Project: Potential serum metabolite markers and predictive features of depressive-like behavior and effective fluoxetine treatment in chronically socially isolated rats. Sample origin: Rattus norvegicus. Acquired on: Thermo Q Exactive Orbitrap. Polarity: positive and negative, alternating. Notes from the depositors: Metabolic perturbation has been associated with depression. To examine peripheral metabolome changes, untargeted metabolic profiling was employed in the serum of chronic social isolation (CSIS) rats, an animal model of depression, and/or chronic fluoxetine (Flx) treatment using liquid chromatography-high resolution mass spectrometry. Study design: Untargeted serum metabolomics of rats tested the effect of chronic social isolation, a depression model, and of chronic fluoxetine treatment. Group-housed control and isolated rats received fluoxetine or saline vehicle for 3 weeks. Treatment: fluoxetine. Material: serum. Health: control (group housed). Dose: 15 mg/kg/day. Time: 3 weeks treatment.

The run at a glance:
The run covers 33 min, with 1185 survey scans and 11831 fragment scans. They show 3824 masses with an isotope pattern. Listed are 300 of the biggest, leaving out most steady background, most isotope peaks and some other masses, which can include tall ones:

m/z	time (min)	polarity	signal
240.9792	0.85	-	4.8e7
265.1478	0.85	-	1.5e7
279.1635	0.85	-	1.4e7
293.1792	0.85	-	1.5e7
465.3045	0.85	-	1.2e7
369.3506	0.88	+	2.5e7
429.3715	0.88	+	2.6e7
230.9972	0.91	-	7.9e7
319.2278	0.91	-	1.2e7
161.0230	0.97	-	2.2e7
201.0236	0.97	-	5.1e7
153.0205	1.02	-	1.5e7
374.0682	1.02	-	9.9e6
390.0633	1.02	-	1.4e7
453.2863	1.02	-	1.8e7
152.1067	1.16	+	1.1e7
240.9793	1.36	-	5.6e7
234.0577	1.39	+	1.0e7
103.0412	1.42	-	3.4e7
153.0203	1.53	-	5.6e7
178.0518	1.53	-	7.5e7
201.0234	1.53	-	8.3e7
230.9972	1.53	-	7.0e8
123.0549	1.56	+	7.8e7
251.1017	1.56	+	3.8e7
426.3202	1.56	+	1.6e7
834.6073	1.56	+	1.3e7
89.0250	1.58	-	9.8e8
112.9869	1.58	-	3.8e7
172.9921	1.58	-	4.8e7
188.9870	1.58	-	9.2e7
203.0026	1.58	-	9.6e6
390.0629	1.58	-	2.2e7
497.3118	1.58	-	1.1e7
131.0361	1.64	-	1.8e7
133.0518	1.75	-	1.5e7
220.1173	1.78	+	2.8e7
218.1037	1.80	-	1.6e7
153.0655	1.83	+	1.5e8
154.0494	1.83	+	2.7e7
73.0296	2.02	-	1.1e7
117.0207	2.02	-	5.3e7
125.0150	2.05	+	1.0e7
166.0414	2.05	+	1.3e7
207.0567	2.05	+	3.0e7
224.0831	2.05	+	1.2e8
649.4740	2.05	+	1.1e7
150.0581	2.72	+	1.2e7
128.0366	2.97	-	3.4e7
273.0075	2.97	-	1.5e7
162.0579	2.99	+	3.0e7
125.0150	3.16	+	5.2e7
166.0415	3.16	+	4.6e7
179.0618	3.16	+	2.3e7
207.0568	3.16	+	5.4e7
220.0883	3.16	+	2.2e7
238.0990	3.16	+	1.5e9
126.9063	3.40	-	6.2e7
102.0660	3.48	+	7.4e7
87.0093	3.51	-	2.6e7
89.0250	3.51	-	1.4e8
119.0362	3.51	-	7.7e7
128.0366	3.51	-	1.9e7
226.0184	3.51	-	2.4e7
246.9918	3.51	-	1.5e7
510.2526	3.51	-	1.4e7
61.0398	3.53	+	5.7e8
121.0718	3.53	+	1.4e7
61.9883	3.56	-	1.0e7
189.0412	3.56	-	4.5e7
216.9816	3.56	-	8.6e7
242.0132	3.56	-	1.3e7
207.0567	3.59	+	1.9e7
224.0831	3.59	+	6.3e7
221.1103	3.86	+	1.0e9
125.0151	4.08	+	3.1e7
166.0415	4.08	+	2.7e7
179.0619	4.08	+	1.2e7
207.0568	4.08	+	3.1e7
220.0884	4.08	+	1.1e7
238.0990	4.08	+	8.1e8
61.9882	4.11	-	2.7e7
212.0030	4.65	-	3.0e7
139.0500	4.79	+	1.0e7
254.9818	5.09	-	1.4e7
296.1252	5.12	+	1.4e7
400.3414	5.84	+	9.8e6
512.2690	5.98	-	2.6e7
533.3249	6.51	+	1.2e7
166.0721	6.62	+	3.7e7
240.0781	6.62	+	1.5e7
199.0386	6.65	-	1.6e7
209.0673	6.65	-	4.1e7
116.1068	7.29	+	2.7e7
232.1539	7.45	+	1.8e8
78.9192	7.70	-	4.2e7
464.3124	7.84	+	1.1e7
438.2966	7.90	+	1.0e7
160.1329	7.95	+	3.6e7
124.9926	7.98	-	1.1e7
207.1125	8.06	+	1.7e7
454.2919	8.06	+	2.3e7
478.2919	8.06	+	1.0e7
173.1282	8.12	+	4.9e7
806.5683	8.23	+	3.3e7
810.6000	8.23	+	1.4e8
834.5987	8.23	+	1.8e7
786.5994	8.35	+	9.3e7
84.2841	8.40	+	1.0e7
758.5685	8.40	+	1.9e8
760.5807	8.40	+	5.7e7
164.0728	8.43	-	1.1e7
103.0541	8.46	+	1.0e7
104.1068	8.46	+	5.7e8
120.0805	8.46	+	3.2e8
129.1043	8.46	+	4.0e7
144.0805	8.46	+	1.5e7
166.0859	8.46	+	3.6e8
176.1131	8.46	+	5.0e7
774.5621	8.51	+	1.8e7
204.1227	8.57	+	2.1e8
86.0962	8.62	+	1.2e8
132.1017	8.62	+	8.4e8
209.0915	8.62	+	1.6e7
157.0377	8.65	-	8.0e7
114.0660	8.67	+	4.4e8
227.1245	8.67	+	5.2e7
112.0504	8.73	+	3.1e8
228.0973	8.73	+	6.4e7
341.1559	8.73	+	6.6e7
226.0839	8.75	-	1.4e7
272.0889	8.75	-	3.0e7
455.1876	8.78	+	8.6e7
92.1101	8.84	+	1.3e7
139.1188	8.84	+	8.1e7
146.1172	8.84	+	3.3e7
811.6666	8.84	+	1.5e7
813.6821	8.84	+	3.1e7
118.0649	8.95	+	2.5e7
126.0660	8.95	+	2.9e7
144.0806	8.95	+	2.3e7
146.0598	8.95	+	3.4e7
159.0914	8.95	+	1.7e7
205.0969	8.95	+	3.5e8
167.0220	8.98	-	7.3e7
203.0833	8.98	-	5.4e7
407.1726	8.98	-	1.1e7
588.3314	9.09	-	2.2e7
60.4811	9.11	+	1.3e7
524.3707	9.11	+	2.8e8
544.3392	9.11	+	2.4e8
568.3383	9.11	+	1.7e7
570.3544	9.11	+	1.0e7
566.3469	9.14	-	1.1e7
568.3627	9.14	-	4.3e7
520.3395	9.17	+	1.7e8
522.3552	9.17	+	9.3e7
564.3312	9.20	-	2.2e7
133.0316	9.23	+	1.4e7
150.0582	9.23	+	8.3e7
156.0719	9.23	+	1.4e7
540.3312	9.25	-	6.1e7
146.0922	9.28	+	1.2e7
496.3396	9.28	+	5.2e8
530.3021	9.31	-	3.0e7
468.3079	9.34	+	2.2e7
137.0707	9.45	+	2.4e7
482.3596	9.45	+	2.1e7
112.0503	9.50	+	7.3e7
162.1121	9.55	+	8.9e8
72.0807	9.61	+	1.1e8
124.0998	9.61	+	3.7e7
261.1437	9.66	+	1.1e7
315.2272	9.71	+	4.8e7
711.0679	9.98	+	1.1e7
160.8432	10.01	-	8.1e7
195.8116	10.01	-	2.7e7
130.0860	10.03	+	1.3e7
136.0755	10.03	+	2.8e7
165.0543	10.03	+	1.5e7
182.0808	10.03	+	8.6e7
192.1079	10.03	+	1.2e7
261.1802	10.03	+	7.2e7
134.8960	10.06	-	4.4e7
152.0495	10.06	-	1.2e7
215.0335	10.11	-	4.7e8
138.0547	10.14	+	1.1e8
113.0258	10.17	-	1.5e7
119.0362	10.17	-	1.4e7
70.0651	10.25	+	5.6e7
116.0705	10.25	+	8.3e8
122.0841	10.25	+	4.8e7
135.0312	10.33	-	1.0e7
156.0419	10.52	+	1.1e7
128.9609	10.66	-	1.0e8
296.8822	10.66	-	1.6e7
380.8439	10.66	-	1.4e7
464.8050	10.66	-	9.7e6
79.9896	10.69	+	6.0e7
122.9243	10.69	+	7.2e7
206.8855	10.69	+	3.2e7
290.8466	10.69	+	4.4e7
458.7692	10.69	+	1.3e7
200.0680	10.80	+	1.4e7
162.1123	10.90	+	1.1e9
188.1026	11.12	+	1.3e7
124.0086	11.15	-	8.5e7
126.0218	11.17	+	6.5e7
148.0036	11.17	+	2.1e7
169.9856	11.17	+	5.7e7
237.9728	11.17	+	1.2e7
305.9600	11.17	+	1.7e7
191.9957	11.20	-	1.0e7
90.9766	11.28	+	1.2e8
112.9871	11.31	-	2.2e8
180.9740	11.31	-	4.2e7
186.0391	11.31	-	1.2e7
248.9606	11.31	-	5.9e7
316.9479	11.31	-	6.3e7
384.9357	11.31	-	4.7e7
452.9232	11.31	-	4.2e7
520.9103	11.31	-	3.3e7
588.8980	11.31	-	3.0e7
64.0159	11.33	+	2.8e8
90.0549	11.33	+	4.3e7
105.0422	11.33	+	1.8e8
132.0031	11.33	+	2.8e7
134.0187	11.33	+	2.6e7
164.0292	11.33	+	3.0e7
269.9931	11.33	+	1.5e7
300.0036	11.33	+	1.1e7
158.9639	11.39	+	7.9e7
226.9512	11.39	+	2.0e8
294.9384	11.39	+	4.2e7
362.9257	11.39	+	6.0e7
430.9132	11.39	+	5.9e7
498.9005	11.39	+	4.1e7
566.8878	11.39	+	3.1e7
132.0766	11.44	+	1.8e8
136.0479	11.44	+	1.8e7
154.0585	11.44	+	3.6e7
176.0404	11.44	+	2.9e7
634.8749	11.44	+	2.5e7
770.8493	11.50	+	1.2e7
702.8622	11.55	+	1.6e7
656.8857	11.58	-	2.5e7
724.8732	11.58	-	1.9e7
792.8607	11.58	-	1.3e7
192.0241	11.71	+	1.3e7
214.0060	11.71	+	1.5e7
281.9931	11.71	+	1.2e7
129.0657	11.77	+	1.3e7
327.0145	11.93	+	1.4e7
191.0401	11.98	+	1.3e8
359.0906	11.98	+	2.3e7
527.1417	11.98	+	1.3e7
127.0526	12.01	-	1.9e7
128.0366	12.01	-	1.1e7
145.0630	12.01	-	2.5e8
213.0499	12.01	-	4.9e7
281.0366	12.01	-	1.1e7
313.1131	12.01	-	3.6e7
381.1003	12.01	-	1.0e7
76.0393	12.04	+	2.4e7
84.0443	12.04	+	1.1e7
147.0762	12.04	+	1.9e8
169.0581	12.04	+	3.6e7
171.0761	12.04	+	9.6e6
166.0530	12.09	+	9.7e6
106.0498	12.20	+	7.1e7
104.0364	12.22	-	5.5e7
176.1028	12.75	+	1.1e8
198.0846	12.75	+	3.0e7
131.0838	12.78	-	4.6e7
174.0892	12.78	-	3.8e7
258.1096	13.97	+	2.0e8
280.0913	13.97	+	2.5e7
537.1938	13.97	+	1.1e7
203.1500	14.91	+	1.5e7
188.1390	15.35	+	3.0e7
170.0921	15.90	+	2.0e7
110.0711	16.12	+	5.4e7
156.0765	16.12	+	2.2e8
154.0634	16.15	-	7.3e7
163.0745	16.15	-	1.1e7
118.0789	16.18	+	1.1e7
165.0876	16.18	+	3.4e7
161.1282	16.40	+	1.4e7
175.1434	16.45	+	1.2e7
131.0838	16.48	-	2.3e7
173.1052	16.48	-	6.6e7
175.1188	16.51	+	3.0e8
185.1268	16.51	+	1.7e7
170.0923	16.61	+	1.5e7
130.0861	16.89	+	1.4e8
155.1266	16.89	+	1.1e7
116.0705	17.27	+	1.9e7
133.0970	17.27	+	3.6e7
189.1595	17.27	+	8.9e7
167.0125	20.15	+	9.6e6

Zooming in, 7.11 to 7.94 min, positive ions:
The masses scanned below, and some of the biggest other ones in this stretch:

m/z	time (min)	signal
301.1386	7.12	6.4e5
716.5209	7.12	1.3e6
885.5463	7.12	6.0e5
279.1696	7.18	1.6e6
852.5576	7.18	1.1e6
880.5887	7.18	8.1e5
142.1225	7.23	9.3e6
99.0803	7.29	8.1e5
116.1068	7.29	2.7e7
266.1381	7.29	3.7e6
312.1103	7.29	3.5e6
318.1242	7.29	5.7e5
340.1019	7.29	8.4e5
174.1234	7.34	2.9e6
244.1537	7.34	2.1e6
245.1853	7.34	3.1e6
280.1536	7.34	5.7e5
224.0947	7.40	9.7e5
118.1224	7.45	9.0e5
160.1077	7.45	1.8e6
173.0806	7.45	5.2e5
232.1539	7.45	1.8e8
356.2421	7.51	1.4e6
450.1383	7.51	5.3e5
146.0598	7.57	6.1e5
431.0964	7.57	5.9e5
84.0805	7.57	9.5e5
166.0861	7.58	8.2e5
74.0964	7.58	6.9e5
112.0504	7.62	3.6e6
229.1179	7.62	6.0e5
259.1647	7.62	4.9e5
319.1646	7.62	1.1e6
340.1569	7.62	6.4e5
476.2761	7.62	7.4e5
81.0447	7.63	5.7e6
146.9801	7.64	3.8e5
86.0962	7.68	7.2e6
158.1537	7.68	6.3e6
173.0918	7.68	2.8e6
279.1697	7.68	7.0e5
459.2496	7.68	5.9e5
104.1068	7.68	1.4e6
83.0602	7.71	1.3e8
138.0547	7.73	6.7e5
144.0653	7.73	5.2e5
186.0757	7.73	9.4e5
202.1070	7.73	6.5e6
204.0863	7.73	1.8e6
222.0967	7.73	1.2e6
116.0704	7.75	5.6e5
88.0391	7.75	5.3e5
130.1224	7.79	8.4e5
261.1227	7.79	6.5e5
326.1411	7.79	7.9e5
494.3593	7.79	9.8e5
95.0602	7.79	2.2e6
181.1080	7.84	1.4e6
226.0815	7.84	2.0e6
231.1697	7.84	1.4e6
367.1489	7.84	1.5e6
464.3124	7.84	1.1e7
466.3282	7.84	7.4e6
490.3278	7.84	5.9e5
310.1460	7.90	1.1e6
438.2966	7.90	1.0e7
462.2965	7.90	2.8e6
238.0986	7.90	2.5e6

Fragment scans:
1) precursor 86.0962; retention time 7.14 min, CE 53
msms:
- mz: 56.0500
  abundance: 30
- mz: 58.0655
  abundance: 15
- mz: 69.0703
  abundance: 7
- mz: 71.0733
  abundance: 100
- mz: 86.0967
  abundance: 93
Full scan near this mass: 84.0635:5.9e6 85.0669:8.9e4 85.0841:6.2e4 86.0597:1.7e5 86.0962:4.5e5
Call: Ion formula C5H12N+; adduct and structure open.
Peak formulas, by exact mass: 86.0967: C5H12N+ (precursor); 69.0703: C5H9+ loss of NH3; 58.0655: C3H8N+ loss of C2H4; 56.0500: C3H6N+ loss of C2H6

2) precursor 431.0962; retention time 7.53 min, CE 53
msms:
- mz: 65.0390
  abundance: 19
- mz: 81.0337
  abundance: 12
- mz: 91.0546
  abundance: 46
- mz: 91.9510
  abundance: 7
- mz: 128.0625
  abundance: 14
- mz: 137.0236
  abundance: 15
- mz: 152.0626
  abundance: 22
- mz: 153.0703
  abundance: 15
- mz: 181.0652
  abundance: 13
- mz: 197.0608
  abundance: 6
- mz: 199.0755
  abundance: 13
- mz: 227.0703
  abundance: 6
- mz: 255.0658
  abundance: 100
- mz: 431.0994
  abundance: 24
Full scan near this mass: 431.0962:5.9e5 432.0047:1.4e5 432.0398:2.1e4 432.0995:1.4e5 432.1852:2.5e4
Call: Ion formula C21H19O10+; adduct and structure open. Class: Isoflavonoids.
Peak formulas, by exact mass: 431.0994: C21H19O10+ (precursor); 255.0658: C15H11O4+ loss of C6H8O6; 227.0703: C14H11O3+; 199.0755: C13H11O2+; 197.0608: C13H9O2+; 181.0652: C13H9O+; 153.0703: C12H9+; 152.0626: C12H8+•; 137.0236: C7H5O3+; 128.0625: C10H8+•; 91.0546: C7H7+; 81.0337: C5H5O+; 65.0390: C5H5+

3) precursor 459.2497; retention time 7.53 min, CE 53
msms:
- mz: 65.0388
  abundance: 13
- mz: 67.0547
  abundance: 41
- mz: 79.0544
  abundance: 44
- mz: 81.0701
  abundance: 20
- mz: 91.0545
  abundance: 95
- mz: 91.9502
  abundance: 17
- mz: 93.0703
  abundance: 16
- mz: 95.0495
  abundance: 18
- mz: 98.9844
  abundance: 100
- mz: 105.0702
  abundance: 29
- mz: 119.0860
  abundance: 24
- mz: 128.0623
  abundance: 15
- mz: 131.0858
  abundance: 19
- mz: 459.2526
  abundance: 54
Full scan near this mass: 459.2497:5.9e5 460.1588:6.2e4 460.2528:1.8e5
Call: Candidate ion formulas, none certain: C23H40O7P+, score 0.74; C28H36NaO4+, score 0.10. The first would be C23H39O7P as [M+H]+. If C23H40O7P+: fragments: 131.0858 C10H11+, 119.0860 C9H11+, 105.0702 C8H9+, 98.9844 H4O4P+, 95.0495 C6H7O+, 93.0703 C7H9+, 91.0545 C7H7+, 81.0701 C6H9+, 79.0544 C6H7+, 67.0547 C5H7+, 65.0388 C5H5+.

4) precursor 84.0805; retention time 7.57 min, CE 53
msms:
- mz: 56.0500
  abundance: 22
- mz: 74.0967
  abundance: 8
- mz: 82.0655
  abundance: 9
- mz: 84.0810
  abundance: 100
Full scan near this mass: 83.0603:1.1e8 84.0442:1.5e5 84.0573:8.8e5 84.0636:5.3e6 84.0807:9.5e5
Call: Likely formula C5H9N ([M+H]+, ion C5H10N+). The spectrum may be mixed.
Structure candidates for C5H9N [M+H]+, most likely first: Pentanenitrile, CCCCC#N, p=17%; 1-ethenyl-2-methylaziridine, C=CN1CC1C, p=3%; not listed, p=80%
Peak formulas, by exact mass: 84.0810: C5H10N+ (precursor); 56.0500: C3H6N+ loss of C2H4

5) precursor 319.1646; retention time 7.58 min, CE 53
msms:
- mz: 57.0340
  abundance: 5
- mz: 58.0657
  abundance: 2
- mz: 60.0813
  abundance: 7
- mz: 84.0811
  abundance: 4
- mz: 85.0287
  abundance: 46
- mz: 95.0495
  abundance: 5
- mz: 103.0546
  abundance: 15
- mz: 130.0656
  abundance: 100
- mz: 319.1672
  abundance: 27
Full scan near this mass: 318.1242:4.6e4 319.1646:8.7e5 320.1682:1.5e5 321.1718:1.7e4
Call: Tentatively C[N+](C)(C)CC(CC(=O)[O-])OC(=O)Cc1c[nH]c2ccccc12 (C17H22N2O4, [M+H]+).
Structure candidates for C17H22N2O4 [M+H]+, most likely first: C[N+](C)(C)CC(CC(=O)[O-])OC(=O)Cc1c[nH]c2ccccc12, p=60%; C[N+](C)(C)CC(CC(=O)[O-])OC(=O)Cn1ccc2ccccc21 (in silico), p=4%; not listed, p=36%
Peak formulas, by exact mass: 319.1672: C17H23N2O4+ (precursor); 130.0656: C9H8N+ loss of C8H15NO4; 103.0546: C8H7+; 95.0495: C6H7O+; 85.0287: C4H5O2+; 60.0813: C3H10N+; 57.0340: C3H5O+

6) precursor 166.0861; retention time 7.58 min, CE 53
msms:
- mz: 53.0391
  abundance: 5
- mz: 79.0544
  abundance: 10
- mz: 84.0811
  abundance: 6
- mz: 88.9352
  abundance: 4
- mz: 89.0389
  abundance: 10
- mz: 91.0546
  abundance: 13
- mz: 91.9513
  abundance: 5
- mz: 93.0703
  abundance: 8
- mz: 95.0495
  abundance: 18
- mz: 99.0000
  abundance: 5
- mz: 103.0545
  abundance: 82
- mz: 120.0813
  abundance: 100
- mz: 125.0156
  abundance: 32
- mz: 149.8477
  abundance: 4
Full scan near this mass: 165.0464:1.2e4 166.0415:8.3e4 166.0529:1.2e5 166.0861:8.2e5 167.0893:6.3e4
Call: [M+H]+ of C9H11NO2; probably Phenylalanine, NC(Cc1ccccc1)C(=O)O or a near isomer.
Structure candidates for C9H11NO2 [M+H]+, most likely first: Phenylalanine, NC(Cc1ccccc1)C(=O)O, p=46%; not listed, p=54%
Peak formulas, by exact mass: 120.0813: C8H10N+ loss of CH2O2; 103.0545: C8H7+ loss of CH5NO2; 95.0495: C6H7O+ loss of C3H5NO; 93.0703: C7H9+ loss of C2H3NO2; 91.0546: C7H7+ loss of C2H5NO2; 89.0389: C7H5+ loss of C2H7NO2; 84.0811: C5H10N+ loss of C4H2O2; 79.0544: C6H7+ loss of C3H5NO2; 53.0391: C4H5+ loss of C5H7NO2

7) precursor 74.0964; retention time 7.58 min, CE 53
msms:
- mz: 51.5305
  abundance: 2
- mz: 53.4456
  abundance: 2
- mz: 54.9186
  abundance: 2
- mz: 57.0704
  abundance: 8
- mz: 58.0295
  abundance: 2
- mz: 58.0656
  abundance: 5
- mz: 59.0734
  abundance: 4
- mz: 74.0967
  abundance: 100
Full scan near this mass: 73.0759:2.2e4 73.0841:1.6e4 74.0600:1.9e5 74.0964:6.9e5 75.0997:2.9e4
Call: Likely formula C4H11N ([M+H]+, ion C4H12N+). Class: Organonitrogen compounds.
Structure candidates, most likely first: N-Butylamine, CCCCN as [M+H]+, p=11%; Tetramethylammonium, C[N+](C)(C)C as [M]+, p=7%; Sec-Butylamine, CCC(C)N as [M+H]+, p=7%; N,N-Dimethylethylamine, CCN(C)C as [M+H]+, p=5%; Diethylamine, CCNCC as [M+H]+, p=5%; not listed, p=65%
Peak formulas, by exact mass: 74.0967: C4H12N+ (precursor); 58.0656: C3H8N+ loss of CH4; 57.0704: C4H9+ loss of NH3

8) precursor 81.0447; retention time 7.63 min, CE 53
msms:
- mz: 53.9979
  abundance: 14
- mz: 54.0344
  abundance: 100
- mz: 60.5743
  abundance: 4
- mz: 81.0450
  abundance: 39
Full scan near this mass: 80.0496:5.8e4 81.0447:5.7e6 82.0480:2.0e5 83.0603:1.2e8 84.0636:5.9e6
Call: Likely formula C4H4N2 ([M+H]+, ion C4H5N2+).
Structure candidates for C4H4N2 [M+H]+, most likely first: Pyrimidine, c1cncnc1, p=29%; Pyridazine, c1ccnnc1, p=7%; Pyrazine, c1cnccn1, p=7%; not listed, p=57%
Peak formulas, by exact mass: 81.0450: C4H5N2+ (precursor); 54.0344: C3H4N+ loss of HCN

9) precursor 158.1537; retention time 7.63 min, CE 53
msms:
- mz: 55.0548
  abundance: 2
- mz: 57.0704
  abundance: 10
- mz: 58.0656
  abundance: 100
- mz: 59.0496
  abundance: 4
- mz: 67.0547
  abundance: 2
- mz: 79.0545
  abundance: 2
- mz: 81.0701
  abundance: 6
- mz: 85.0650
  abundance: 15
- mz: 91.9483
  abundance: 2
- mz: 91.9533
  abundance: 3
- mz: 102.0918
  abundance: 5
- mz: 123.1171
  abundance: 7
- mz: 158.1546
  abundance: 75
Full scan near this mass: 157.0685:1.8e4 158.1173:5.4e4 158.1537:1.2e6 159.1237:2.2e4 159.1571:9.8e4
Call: Likely 2,2,6,6-Tetramethyl-4-piperidinol, CC1(C)CC(O)CC(C)(C)N1 (C9H19NO, [M+H]+).
Structure candidates for C9H19NO [M+H]+, most likely first: 2,2,6,6-Tetramethyl-4-piperidinol, CC1(C)CC(O)CC(C)(C)N1, p=76%; not listed, p=24%
Peak formulas, by exact mass: 158.1546: C9H20NO+ (precursor); 123.1171: C9H15+ loss of H2O + NH3; 102.0918: C5H12NO+ loss of C4H8; 85.0650: C5H9O+ loss of C4H11N; 81.0701: C6H9+; 58.0656: C3H8N+ loss of C6H12O; 57.0704: C4H9+ loss of C5H11NO

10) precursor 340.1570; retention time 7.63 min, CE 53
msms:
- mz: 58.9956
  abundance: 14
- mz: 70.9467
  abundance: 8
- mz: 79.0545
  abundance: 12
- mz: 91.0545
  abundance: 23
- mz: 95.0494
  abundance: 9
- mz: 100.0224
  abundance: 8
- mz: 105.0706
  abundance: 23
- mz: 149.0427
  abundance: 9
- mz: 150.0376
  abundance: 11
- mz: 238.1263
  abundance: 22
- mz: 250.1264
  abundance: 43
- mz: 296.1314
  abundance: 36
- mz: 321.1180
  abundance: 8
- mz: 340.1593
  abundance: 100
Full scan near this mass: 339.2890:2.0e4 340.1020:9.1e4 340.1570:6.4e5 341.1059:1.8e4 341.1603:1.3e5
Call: Best ion formula, uncertain: C17H26NO4S+.
Peak formulas, by exact mass: 340.1593: C17H26NO4S+ (precursor); 296.1314: C15H22NO3S+ loss of C2H4O; 250.1264: C14H20NOS+ loss of C3H6O3; 238.1263: C13H20NOS+ loss of C4H6O3; 150.0376: C8H8NS+ loss of C9H18O4; 149.0427: C9H9S+ loss of C8H17NO4; 105.0706: C8H9+; 100.0224: C4H6NS+; 95.0494: C6H7O+; 91.0545: C7H7+; 79.0545: C6H7+; 58.9956: C2H3S+

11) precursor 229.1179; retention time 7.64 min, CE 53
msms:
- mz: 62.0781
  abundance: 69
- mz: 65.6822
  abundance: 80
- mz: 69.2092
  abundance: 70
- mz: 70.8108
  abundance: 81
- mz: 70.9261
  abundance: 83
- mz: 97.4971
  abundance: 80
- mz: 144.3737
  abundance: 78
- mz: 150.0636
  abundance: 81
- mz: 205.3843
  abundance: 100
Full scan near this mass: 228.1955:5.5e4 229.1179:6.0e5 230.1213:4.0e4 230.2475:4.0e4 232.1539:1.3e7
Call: Best ion formula, uncertain: C10H17N2O4+. This scan alone may not settle the call. Much of the strong signal is not assigned to this ion.

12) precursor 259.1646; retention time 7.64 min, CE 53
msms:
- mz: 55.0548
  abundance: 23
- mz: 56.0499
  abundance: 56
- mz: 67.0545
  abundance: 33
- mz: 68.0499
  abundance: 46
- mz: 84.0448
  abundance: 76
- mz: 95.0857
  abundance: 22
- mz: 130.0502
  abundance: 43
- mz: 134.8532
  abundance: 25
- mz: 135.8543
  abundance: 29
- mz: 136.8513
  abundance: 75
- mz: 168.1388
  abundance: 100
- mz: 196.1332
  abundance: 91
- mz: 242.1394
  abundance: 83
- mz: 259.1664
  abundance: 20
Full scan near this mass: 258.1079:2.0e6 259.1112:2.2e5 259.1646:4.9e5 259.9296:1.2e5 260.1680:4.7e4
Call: Likely formula C12H22N2O4 ([M+H]+, ion C12H23N2O4+).
Peak formulas, by exact mass: 259.1664: C12H23N2O4+ (precursor); 242.1394: C12H20NO4+ loss of NH3; 196.1332: C11H18NO2+ loss of CH5NO2; 168.1388: C10H18NO+ loss of C2H5NO3; 130.0502: C5H8NO3+ loss of C7H15NO; 95.0857: C7H11+ loss of C5H12N2O4; 84.0448: C4H6NO+ loss of C8H17NO3; 68.0499: C4H6N+ loss of C8H17NO4; 67.0545: C5H7+ loss of C7H16N2O4; 56.0499: C3H6N+; 55.0548: C4H7+

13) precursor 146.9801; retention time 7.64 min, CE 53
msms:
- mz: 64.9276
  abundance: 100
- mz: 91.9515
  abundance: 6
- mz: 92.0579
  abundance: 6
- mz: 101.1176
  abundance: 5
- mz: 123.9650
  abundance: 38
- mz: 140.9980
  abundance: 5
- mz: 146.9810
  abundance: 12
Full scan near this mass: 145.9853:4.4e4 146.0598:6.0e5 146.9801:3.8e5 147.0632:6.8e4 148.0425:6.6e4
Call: Reads as inorganic or metal-containing ion.

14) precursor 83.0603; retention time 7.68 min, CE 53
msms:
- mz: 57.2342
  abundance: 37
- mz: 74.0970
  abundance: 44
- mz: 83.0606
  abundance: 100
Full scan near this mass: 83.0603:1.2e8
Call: Ion formula C4H7N2+; adduct and structure open. This scan alone may not settle the call.

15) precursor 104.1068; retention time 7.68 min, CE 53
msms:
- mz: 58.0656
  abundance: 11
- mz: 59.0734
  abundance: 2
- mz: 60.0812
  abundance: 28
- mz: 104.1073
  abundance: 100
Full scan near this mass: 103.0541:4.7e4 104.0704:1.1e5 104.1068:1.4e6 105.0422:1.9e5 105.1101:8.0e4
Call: Tentatively Choline, C[N+](C)(C)CCO or a related isomer (C5H14NO, [M]+).
Structure candidates for C5H14NO [M]+, most likely first: Choline, C[N+](C)(C)CCO, p=47%; not listed, p=53%
Peak formulas, by exact mass: 104.1073: C5H14NO+ (precursor); 60.0812: C3H10N+ loss of C2H4O; 58.0656: C3H8N+ loss of C2H6O

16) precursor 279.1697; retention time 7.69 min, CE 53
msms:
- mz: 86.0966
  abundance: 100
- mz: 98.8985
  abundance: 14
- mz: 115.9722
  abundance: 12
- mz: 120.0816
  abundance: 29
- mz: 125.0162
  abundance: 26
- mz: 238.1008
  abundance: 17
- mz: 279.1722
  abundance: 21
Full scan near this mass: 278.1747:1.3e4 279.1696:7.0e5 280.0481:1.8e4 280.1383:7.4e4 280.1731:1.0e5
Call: Likely formula C15H22N2O3 ([M+H]+, ion C15H23N2O3+).
Structure candidates for C15H22N2O3 [M+H]+, most likely first: H-Leu-Phe-OH, CC(C)CC(N)C(=O)NC(Cc1ccccc1)C(=O)O, p=7%; H-Ile-Phe, CCC(C)C(N)C(=O)NC(Cc1ccccc1)C(=O)O, p=3%; not listed, p=90%
Peak formulas, by exact mass: 279.1722: C15H23N2O3+ (precursor); 120.0816: C8H10N+ loss of C7H13NO3; 86.0966: C5H12N+ loss of C10H11NO3

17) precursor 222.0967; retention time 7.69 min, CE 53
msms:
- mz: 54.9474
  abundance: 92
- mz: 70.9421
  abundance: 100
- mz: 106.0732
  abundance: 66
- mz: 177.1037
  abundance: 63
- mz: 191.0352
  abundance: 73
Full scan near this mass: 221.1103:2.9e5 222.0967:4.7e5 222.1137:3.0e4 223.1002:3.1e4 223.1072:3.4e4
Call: Best ion formula, uncertain: C8H16NO6+. This scan alone may not settle the call. Much of the strong signal is not assigned to this ion.

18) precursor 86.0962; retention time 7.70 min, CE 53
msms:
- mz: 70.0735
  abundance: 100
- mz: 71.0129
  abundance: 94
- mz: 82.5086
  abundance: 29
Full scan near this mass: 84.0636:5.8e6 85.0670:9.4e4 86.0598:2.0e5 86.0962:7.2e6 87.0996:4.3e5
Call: Ion formula C5H12N+; adduct and structure open. This scan alone may not settle the call. Much of the strong signal is not assigned to this ion.

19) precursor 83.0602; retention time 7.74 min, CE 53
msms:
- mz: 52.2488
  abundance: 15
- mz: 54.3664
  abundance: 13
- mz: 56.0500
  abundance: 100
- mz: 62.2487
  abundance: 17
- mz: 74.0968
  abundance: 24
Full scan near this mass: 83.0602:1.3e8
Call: Likely formula C4H6N2 ([M+H]+, ion C4H7N2+).
Structure candidates for C4H6N2 [M+H]+, most likely first: Fomepizole, Cc1cn[nH]c1, p=21%; 4-methylimidazole, Cc1cnc[nH]1, p=7%; not listed, p=72%
Peak formulas, by exact mass: 56.0500: C3H6N+ loss of HCN

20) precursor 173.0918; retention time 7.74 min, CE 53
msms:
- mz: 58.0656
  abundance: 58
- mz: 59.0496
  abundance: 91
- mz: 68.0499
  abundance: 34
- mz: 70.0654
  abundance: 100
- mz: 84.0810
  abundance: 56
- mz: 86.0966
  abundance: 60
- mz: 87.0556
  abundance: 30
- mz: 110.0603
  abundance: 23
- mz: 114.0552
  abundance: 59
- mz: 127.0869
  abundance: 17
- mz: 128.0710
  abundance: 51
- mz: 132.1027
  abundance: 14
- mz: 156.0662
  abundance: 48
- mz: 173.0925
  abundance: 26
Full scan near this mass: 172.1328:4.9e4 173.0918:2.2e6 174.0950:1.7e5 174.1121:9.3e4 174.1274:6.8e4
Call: Tentatively prop-2-enyl (2S)-2,4-diamino-4-oxobutanoate, C=CCOC(=O)C(N)CC(N)=O (C7H12N2O3, [M+H]+).
Structure candidates for C7H12N2O3 [M+H]+, most likely first: prop-2-enyl (2S)-2,4-diamino-4-oxobutanoate, C=CCOC(=O)C(N)CC(N)=O, p=54%; 4-amino-4-oxo-2-(prop-2-enylamino)butanoic acid, C=CCNC(CC(N)=O)C(=O)O, p=4%; not listed, p=42%
Peak formulas, by exact mass: 173.0925: C7H13N2O3+ (precursor); 156.0662: C7H10NO3+ loss of NH3; 128.0710: C6H10NO2+ loss of CH3NO; 127.0869: C6H11N2O+ loss of CH2O2; 114.0552: C5H8NO2+ loss of C2H5NO; 110.0603: C6H8NO+ loss of CH5NO2; 87.0556: C3H7N2O+ loss of C4H6O2; 86.0966: C5H12N+ loss of C2HNO3; 84.0810: C5H10N+ loss of C2H3NO3; 70.0654: C4H8N+ loss of C3H5NO3; 68.0499: C4H6N+ loss of C3H7NO3; 59.0496: C3H7O+ loss of C4H6N2O2; 58.0656: C3H8N+ loss of C4H5NO3

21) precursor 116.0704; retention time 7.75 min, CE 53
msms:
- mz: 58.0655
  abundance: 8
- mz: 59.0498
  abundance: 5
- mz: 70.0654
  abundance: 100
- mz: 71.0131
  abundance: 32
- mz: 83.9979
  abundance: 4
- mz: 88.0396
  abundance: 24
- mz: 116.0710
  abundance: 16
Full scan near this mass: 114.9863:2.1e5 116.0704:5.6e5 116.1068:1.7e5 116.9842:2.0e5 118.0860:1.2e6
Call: Likely formula C5H9NO2 ([M+H]+, ion C5H10NO2+).
Structure candidates for C5H9NO2 [M+H]+, most likely first: Proline, O=C(O)C1CCCN1, p=41%; not listed, p=59%
Peak formulas, by exact mass: 116.0710: C5H10NO2+ (precursor); 88.0396: C3H6NO2+ loss of C2H4; 71.0131: C3H3O2+ loss of C2H7N; 70.0654: C4H8N+ loss of CH2O2; 59.0498: C3H7O+ loss of C2H3NO; 58.0655: C3H8N+ loss of C2H2O2

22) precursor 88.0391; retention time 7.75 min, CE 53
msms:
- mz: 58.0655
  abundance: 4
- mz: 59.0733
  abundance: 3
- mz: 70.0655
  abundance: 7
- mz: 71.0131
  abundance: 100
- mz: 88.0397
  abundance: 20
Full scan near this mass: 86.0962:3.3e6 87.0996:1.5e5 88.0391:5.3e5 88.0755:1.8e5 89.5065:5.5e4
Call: Ion formula C3H6NO2+; adduct and structure open.
Peak formulas, by exact mass: 88.0397: C3H6NO2+ (precursor); 71.0131: C3H3O2+ loss of NH3

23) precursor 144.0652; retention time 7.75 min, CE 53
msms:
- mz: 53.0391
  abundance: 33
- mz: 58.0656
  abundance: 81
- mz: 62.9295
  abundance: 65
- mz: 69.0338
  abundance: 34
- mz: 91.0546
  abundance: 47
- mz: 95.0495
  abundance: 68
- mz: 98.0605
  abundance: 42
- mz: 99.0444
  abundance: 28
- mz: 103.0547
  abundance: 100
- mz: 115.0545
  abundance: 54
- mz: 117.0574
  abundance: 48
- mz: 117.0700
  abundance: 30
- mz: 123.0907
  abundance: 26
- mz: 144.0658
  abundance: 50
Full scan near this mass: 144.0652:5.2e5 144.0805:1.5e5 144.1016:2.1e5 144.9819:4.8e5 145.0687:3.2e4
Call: Best ion formula, uncertain: C6H10NO3+.

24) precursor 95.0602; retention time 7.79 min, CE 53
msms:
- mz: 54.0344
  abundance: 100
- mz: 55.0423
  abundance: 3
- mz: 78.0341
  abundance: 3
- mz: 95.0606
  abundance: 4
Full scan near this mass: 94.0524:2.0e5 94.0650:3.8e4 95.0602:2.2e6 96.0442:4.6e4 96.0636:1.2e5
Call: Ion formula C5H7N2+; adduct and structure open.
Peak formulas, by exact mass: 95.0606: C5H7N2+ (precursor); 54.0344: C3H4N+ loss of C2H3N

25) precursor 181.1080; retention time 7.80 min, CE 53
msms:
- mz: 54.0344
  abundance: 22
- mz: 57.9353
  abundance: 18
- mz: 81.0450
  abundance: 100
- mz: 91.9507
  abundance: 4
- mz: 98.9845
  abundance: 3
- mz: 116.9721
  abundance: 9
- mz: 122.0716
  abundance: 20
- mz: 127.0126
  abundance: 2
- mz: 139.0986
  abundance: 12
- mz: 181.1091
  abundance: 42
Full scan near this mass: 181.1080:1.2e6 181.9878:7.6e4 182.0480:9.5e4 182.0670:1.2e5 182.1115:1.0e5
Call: Tentatively N-[(4-amino-2-methylpyrimidin-5-yl)methyl]acetamide, CC(=O)NCc1cnc(C)nc1N (C8H12N4O, [M+H]+). Class: Diazines.
Structure candidates for C8H12N4O [M+H]+, most likely first: N-[(4-amino-2-methylpyrimidin-5-yl)methyl]acetamide, CC(=O)NCc1cnc(C)nc1N, p=68%; not listed, p=32%
Peak formulas, by exact mass: 181.1091: C8H13N4O+ (precursor); 139.0986: C6H11N4+ loss of C2H2O; 122.0716: C6H8N3+ loss of C2H5NO; 81.0450: C4H5N2+ loss of C4H8N2O; 54.0344: C3H4N+ loss of C5H9N3O

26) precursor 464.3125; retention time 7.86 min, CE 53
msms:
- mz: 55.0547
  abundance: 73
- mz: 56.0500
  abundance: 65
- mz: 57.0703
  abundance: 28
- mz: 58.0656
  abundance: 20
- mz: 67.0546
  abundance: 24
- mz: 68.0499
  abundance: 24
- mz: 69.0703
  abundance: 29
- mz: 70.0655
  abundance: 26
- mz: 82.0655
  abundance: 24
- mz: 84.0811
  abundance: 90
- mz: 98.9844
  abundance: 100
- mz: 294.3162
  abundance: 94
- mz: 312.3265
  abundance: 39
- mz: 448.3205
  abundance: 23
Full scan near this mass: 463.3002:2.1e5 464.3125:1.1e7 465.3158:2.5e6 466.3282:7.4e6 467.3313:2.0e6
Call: Ion formula C23H47NO6P+; adduct and structure open. Another ion of the same compound would help confirm this.
Peak formulas, by exact mass: 312.3265: C20H42NO+ loss of C3H5O5P; 294.3162: C20H40N+ loss of C3H7O6P; 98.9844: H4O4P+; 84.0811: C5H10N+; 82.0655: C5H8N+; 70.0655: C4H8N+; 69.0703: C5H9+; 68.0499: C4H6N+; 67.0546: C5H7+; 58.0656: C3H8N+; 57.0703: C4H9+; 56.0500: C3H6N+; 55.0547: C4H7+

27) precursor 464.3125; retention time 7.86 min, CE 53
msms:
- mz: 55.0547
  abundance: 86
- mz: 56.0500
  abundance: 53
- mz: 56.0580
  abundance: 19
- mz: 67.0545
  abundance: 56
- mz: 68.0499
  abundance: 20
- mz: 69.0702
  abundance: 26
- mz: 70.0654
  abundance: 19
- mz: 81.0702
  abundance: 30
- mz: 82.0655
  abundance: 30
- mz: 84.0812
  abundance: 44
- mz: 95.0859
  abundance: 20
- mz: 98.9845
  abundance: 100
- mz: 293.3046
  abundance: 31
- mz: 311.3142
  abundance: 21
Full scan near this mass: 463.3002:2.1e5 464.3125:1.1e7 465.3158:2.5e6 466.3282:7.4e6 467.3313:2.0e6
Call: Ion formula C23H47NO6P+; adduct and structure open. Another ion of the same compound would help confirm this.
Peak formulas, by exact mass: 98.9845: H4O4P+; 95.0859: C7H11+; 84.0812: C5H10N+; 82.0655: C5H8N+; 81.0702: C6H9+; 70.0654: C4H8N+; 69.0702: C5H9+; 68.0499: C4H6N+; 67.0545: C5H7+; 56.0500: C3H6N+; 55.0547: C4H7+

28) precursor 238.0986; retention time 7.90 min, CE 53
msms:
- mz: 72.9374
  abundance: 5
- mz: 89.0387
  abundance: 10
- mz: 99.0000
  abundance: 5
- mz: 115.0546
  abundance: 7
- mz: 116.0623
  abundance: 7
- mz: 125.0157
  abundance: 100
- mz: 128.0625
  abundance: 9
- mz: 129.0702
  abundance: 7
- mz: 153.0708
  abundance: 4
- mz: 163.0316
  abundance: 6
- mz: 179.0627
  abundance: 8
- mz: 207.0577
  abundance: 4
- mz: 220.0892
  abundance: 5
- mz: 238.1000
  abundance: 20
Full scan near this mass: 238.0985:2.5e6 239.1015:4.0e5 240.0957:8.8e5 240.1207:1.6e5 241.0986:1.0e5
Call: Ketamine, C13H16ClNO, [M+H]+, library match (level 2). SMILES c1ccc(C2(NC)CCCCC2=O)c(Cl)c1 Stereochemistry is not determined.
Peak formulas, by exact mass: 238.1000: C13H17ClNO+ (precursor); 163.0316: C10H8Cl+ loss of C3H9NO; 129.0702: C10H9+ loss of C3H8ClNO; 125.0157: C7H6Cl+ chlorobenzyl; 115.0546: C9H7+ loss of C4H10ClNO; 99.0000: C5H4Cl+ loss of C8H13NO; 89.0387: C7H5+ loss of C6H12ClNO

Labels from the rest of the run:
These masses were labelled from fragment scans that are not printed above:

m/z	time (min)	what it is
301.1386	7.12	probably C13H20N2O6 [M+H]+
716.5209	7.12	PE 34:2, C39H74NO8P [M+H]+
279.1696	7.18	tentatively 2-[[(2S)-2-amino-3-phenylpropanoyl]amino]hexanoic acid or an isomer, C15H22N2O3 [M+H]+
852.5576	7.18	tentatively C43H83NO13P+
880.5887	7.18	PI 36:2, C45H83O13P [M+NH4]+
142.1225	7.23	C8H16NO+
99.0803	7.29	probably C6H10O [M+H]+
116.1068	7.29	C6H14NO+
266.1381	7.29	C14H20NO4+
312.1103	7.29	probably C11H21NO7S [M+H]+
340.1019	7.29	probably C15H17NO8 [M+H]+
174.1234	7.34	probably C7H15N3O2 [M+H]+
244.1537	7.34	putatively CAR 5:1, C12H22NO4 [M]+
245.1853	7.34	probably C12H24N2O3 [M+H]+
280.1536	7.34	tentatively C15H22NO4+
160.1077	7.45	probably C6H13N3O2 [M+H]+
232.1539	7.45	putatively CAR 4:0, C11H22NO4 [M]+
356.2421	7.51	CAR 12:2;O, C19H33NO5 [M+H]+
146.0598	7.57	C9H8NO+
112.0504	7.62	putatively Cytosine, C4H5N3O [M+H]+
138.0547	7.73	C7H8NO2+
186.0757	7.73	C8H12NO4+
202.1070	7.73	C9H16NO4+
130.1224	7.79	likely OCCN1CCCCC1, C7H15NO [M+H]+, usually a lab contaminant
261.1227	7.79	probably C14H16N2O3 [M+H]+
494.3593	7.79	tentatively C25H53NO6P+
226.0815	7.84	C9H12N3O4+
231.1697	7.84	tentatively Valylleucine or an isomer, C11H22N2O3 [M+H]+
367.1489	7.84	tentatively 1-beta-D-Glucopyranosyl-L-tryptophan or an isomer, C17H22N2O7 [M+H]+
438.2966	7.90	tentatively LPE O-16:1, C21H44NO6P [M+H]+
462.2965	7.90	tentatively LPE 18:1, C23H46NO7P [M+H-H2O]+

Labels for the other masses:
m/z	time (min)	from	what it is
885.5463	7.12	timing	probably [M+Na]+ of the molecule that gives 880.5887 (PI 36:2)
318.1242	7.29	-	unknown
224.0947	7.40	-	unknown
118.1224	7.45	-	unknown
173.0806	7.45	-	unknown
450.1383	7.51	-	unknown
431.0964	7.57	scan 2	C21H19O10+
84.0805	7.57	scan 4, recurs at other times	probably C5H9N [M+H]+ (the spectrum may be mixed) (perhaps background, or a peak's tail)
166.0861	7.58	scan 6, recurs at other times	likely Phenylalanine or an isomer, C9H11NO2 [M+H]+ (perhaps background, or a peak's tail)
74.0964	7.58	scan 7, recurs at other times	probably C4H11N [M+H]+ (perhaps background, or a peak's tail)
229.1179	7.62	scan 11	tentatively C10H17N2O4+ (the spectrum may be mixed)
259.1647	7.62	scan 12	probably C12H22N2O4 [M+H]+
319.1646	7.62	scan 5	tentatively C[N+](C)(C)CC(CC(=O)[O-])OC(=O)Cc1c[nH]c2ccccc12, C17H22N2O4 [M+H]+
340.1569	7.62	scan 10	tentatively C17H26NO4S+
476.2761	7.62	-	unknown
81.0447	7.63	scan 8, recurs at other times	probably C4H4N2 [M+H]+ (perhaps background, or a peak's tail)
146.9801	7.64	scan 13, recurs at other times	probably an inorganic or metal-containing ion (perhaps background, or a peak's tail)
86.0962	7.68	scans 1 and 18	C5H12N+
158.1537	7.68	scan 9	likely 2,2,6,6-Tetramethyl-4-piperidinol, C9H19NO [M+H]+, usually a lab contaminant
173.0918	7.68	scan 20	tentatively prop-2-enyl (2S)-2,4-diamino-4-oxobutanoate, C7H12N2O3 [M+H]+
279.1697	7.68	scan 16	probably C15H22N2O3 [M+H]+
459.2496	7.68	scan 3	unknown
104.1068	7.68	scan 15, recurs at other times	tentatively Choline or an isomer, C5H14NO [M]+ (perhaps background, or a peak's tail)
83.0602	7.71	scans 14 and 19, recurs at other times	probably C4H6N2 [M+H]+ (perhaps background, or a peak's tail)
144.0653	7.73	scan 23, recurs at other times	tentatively C6H10NO3+ (perhaps background, or a peak's tail)
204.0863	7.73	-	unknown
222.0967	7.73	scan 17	tentatively C8H16NO6+ (the spectrum may be mixed)
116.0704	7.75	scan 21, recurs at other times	probably C5H9NO2 [M+H]+ (perhaps background, or a peak's tail)
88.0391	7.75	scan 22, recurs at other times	C3H6NO2+ (perhaps background, or a peak's tail)
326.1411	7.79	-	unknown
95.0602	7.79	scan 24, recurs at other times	C5H7N2+ (perhaps background, or a peak's tail)
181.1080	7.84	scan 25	tentatively N-[(4-amino-2-methylpyrimidin-5-yl)methyl]acetamide, C8H12N4O [M+H]+
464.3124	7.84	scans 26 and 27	probably C23H47NO6P+
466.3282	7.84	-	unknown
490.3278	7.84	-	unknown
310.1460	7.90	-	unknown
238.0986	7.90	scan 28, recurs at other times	putatively Ketamine, C13H16ClNO [M+H]+ (perhaps background, or a peak's tail)

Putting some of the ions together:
- At 7.18 min, 2 masses probably come from one molecule, PI 36:2 (C45H83O13P): 880.5887 [M+NH4]+ and 885.5463 [M+Na]+.